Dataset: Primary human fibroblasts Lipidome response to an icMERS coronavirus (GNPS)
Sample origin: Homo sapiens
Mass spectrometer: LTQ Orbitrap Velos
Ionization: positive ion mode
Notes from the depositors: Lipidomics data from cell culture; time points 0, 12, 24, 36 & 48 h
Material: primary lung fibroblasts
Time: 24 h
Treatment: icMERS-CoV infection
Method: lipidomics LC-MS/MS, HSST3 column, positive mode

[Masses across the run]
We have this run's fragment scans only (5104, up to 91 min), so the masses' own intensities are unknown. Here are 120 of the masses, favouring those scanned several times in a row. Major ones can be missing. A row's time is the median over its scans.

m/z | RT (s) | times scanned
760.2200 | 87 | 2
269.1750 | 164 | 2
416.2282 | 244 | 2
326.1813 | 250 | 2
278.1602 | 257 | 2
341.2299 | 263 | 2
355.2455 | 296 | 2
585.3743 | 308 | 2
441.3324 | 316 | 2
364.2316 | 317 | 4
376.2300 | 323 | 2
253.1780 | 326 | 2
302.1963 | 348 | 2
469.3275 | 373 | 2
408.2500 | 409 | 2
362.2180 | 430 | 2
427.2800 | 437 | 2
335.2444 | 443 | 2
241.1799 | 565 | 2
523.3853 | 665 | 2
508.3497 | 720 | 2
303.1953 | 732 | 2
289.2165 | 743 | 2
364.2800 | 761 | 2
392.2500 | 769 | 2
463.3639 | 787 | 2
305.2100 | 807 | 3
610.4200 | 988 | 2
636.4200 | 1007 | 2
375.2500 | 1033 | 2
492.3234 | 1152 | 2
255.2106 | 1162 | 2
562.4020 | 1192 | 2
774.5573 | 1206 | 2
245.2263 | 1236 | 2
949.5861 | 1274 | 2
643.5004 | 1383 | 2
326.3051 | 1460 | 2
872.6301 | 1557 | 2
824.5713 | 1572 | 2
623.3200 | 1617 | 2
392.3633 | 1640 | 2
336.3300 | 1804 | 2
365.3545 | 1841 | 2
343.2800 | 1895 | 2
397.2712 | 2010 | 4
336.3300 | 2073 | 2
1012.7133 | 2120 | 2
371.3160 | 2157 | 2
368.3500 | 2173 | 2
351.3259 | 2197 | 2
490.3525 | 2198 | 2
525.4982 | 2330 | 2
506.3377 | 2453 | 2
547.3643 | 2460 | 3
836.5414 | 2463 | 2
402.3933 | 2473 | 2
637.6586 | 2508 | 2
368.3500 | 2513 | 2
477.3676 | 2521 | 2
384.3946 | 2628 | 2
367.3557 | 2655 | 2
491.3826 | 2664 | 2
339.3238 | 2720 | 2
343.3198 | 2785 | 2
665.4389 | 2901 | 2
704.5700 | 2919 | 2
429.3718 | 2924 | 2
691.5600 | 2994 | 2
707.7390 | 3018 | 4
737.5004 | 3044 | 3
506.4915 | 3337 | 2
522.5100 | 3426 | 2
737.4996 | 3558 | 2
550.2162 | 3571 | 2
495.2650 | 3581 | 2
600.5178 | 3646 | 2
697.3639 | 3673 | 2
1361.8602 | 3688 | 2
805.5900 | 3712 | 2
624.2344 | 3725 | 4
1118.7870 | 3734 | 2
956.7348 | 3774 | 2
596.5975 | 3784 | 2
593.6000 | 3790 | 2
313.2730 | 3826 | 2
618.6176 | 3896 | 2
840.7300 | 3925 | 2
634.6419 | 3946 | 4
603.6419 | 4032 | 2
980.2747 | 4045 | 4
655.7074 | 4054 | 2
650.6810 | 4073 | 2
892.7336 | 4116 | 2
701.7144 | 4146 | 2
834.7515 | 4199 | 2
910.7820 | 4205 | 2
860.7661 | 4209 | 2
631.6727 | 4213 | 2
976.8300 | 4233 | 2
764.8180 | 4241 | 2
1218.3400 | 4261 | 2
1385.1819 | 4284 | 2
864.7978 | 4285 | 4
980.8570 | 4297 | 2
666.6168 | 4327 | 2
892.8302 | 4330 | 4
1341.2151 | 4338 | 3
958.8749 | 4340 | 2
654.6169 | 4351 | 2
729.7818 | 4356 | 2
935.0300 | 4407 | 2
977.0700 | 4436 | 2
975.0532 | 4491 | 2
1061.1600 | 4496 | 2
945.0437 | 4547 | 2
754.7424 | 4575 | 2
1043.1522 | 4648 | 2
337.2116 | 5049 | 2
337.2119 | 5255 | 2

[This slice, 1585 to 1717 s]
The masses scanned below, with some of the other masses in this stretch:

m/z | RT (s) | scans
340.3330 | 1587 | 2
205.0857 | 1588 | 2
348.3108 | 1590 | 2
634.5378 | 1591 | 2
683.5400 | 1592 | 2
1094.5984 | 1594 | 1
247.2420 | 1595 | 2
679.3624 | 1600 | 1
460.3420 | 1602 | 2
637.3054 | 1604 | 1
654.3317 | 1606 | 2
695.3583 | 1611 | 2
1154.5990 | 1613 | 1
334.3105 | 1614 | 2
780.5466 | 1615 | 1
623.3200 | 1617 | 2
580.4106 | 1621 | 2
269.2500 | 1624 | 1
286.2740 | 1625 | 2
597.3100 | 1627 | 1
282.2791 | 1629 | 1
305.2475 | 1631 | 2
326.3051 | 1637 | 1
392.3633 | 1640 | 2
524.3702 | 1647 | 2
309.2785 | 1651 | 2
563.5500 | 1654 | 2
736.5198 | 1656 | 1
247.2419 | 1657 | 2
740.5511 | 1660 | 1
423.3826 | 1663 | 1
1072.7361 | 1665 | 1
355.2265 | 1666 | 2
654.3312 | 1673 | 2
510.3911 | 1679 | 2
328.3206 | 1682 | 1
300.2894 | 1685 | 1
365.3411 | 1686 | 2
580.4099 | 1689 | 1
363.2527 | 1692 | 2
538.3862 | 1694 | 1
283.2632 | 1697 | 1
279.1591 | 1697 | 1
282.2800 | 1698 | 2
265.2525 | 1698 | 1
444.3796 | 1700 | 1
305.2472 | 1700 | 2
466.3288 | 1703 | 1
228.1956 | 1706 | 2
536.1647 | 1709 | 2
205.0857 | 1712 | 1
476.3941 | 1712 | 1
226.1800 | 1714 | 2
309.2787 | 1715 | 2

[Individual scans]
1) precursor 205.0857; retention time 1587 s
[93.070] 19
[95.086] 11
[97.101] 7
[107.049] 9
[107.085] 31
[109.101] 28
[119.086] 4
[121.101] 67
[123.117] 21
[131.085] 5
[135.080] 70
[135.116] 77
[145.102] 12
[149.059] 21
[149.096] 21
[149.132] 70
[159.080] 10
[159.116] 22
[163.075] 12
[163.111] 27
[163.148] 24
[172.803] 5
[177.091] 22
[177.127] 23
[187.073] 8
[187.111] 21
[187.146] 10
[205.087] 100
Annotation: Composition C12H13O3+; not identified further.

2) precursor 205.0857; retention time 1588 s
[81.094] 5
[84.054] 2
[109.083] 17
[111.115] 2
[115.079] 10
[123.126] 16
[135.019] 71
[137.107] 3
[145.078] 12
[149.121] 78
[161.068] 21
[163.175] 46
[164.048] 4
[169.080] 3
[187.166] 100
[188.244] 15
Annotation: Composition C12H13O3+; not identified further. A better scan would help confirm this. Some main peaks are unassigned, so the spectrum may be mixed.

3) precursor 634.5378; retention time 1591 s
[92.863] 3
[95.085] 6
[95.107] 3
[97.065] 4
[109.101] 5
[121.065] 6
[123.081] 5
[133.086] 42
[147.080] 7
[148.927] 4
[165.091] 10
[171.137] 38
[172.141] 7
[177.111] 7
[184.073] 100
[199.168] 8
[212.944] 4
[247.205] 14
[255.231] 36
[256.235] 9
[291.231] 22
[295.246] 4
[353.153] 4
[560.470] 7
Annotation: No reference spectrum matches. No confident formula. Low-mass fragments fit 109.101 C8H13+, 95.085 C7H11+.

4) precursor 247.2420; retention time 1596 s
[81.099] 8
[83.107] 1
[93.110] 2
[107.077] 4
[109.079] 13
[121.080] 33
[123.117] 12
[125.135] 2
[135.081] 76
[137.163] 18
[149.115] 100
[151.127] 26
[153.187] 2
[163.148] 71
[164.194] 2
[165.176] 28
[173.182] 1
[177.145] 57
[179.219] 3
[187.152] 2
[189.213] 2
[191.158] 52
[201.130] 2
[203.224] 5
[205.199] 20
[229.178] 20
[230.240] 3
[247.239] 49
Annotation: Composition C18H31+; not identified further. A better scan would help confirm this. Some main peaks are unassigned, so the spectrum may be mixed.

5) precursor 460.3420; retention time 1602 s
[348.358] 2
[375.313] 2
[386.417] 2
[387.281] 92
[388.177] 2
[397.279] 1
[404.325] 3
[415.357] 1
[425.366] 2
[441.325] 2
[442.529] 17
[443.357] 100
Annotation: Ion formula probably C28H46NO4+. A better scan would help confirm this. Some main peaks are unassigned, so the spectrum may be mixed.

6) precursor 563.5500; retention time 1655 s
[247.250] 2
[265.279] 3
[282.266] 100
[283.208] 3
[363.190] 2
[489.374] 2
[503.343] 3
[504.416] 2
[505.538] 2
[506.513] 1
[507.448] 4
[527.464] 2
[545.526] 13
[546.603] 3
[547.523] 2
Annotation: Ion formula probably C36H71N2O2+. A better scan would help confirm this.

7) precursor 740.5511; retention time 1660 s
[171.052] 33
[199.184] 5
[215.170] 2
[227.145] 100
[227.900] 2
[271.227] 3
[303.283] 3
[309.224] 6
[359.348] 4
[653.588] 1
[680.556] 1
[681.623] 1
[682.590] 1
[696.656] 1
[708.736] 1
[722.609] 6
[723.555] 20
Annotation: Composition C38H78NO12+; not identified further. A better scan would help confirm this.

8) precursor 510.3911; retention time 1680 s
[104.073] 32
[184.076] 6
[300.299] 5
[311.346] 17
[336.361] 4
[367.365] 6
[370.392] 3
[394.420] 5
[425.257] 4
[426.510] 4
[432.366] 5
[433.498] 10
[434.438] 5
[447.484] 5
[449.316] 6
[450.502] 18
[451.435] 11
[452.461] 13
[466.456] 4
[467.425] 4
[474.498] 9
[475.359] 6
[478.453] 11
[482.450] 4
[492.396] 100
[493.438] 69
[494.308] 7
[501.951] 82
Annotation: Ion formula probably C26H57NO6P+. Some main peaks are unassigned, so the spectrum may be mixed.

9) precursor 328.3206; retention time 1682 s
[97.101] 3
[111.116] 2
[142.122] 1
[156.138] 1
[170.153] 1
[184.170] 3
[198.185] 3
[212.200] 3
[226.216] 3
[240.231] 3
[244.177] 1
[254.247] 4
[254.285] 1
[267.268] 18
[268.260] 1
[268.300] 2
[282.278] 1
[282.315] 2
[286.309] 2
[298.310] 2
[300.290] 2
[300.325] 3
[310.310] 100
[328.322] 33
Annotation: Tentatively NAE 18:0, CCCCCCCCCCCCCCCCCC(=O)NCCO or a related isomer (C20H41NO2, [M+H]+).
Possible structures for C20H41NO2 [M+H]+ (probability):
- NAE 18:0, CCCCCCCCCCCCCCCCCC(=O)NCCO, p=18%
- N-(hydroxymethyl)-N-methyloctadecanamide, CCCCCCCCCCCCCCCCCC(=O)N(C)CO, p=7%
- none of these, p=75%
Annotated peaks:
- m/z 328.322 precursor
- m/z 310.310 C20H40NO+ (loss of H2O)
- m/z 267.268 C18H35O+ (loss of C2H7NO)
- m/z 254.247 C16H32NO+ (loss of C4H10O)

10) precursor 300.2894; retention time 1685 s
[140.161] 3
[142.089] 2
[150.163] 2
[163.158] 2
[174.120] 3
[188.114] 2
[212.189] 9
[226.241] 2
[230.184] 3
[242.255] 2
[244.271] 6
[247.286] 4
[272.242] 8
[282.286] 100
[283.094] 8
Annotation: Composition C18H38NO2+; not identified further.

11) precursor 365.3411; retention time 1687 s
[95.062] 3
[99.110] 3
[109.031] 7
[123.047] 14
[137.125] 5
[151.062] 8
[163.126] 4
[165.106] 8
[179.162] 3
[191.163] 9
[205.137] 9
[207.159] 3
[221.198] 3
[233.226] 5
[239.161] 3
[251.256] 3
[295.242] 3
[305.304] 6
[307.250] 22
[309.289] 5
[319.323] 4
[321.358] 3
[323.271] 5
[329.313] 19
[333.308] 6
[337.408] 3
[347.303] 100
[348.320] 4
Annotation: Composition C24H45O2+; not identified further. A better scan would help confirm this. Some main peaks are unassigned, so the spectrum may be mixed.

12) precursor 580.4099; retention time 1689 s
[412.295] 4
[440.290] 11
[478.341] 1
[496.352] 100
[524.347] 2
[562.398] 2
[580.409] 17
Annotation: Ion formula probably C35H54N3O4+.
Annotated peaks:
- m/z 580.409 precursor
- m/z 496.352 C30H46N3O3+ (loss of C5H8O)
- m/z 440.290 C26H38N3O3+ (loss of C9H16O)

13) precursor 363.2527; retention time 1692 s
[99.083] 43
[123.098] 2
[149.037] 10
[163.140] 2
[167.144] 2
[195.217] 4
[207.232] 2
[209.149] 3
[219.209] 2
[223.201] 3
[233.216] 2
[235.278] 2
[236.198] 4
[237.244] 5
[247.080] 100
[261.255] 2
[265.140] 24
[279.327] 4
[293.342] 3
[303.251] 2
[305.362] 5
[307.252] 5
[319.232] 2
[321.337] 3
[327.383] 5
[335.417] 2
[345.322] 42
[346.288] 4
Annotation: Ion formula probably C22H35O4+. Some main peaks are unassigned, so the spectrum may be mixed.

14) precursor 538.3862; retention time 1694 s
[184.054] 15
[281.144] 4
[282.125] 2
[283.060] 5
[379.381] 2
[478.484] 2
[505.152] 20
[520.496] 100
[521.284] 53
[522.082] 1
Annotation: Ion formula probably C27H57NO7P+. Some main peaks are unassigned, so the spectrum may be mixed.

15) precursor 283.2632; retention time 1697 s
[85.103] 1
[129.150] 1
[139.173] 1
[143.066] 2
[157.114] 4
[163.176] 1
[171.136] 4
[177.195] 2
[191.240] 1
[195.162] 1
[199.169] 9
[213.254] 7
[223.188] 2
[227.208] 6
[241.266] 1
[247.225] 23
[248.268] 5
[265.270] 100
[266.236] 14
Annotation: Ion formula probably C18H35O2+. Some main peaks are unassigned, so the spectrum may be mixed.

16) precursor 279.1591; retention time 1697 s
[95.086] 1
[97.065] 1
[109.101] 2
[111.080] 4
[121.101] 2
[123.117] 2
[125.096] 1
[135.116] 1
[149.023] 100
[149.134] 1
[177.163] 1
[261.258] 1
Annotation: Tentatively Dibutyl phthalate, CCCCOC(=O)c1ccccc1C(=O)OCCCC or a related isomer (C16H22O4, [M+H]+).
Annotated peaks:
- m/z 149.023 C8H5O3+ (loss of C8H18O)
- m/z 111.080 C7H11O+ (loss of C9H12O3)

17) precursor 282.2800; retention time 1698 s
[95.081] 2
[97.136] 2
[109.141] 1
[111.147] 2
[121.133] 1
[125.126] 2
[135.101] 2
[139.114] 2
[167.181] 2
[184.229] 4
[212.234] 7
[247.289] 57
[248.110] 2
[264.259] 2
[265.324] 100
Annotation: Composition C18H36NO+; not identified further. A better scan would help confirm this. Some main peaks are unassigned, so the spectrum may be mixed.

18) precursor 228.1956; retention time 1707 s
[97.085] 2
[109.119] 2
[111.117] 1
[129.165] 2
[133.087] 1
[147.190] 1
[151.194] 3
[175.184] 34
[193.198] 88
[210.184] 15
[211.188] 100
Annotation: Ion formula probably C13H26NO2+. Some main peaks are unassigned, so the spectrum may be mixed.

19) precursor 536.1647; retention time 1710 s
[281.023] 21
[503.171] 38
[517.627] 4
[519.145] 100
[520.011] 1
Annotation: Likely siloxane background ion. A better scan would help confirm this.

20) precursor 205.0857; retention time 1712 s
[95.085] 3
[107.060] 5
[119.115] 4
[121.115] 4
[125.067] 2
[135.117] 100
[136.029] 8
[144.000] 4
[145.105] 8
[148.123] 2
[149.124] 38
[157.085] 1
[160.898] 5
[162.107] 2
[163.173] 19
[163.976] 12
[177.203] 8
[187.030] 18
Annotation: Composition C12H13O3+; not identified further. A better scan would help confirm this. Some main peaks are unassigned, so the spectrum may be mixed.

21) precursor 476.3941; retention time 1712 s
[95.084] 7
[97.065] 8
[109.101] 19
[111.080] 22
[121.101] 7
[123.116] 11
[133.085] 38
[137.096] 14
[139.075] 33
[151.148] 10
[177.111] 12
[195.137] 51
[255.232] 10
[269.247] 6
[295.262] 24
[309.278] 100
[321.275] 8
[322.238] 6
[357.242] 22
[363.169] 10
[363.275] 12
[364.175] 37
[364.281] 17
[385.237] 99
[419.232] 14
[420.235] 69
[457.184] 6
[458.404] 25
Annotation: Ion C26H54NO6+, likely [M+NH4]+ of C26H50O6; structure open.

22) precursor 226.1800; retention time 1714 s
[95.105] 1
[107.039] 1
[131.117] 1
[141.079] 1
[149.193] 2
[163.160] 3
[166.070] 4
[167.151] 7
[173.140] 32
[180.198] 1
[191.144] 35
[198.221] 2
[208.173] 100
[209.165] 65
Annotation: Composition C13H24NO2+; not identified further. A better scan would help confirm this. Some main peaks are unassigned, so the spectrum may be mixed.

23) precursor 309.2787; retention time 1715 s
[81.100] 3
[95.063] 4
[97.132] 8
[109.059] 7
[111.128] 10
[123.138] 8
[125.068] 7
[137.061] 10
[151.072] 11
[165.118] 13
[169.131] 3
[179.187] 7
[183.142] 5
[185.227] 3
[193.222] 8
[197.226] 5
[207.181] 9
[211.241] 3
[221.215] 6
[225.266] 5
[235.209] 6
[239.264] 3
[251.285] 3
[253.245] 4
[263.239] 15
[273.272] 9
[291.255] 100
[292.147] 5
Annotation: Ion formula probably C20H37O2+. Some main peaks are unassigned, so the spectrum may be mixed.

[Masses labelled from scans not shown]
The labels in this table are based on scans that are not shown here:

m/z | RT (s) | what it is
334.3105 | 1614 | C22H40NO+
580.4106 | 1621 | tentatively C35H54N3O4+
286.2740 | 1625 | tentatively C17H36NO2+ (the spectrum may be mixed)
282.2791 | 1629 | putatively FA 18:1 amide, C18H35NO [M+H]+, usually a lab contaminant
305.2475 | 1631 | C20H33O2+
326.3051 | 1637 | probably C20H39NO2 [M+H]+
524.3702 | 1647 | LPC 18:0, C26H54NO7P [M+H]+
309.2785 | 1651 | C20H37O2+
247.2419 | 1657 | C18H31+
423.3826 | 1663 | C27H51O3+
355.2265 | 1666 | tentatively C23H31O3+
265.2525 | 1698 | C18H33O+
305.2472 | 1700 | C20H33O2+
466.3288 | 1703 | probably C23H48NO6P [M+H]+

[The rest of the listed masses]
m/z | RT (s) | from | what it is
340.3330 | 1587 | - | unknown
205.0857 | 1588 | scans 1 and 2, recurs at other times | probably C12H13O3+ (perhaps background, or a peak's tail)
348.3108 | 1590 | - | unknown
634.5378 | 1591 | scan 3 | unknown
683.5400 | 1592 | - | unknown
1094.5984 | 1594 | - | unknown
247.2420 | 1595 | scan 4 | probably C18H31+ (the spectrum may be mixed)
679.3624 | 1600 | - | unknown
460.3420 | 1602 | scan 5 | tentatively C28H46NO4+ (the spectrum may be mixed)
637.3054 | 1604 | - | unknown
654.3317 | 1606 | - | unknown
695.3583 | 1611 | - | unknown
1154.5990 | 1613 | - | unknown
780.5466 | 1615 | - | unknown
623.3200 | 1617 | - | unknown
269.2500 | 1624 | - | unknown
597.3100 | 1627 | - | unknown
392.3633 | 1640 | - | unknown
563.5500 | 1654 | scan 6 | tentatively C36H71N2O2+
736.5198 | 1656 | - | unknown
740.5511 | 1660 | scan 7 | probably C38H78NO12+
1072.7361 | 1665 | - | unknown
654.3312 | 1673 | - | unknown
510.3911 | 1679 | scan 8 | tentatively C26H57NO6P+ (the spectrum may be mixed)
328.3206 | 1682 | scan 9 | tentatively NAE 18:0 or an isomer, C20H41NO2 [M+H]+
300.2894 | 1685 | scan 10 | probably C18H38NO2+
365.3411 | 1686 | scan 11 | probably C24H45O2+ (the spectrum may be mixed)
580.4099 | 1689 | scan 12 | tentatively C35H54N3O4+
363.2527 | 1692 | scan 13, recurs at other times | tentatively C22H35O4+ (the spectrum may be mixed) (perhaps background, or a peak's tail)
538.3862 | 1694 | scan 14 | tentatively C27H57NO7P+ (the spectrum may be mixed)
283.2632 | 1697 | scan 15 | tentatively C18H35O2+ (the spectrum may be mixed)
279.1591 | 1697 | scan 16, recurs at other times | tentatively Dibutyl phthalate or an isomer, C16H22O4 [M+H]+, usually a lab contaminant (perhaps background, or a peak's tail)
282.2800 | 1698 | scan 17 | probably C18H36NO+ (the spectrum may be mixed)
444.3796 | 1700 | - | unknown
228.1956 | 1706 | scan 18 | tentatively C13H26NO2+ (the spectrum may be mixed)
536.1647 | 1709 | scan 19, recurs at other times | probably a siloxane background ion (perhaps background, or a peak's tail)
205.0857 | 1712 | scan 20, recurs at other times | probably C12H13O3+ (the spectrum may be mixed) (perhaps background, or a peak's tail)
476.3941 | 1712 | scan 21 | probably C26H50O6 [M+NH4]+
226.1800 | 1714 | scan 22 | probably C13H24NO2+ (the spectrum may be mixed)
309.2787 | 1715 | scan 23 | tentatively C20H37O2+ (the spectrum may be mixed)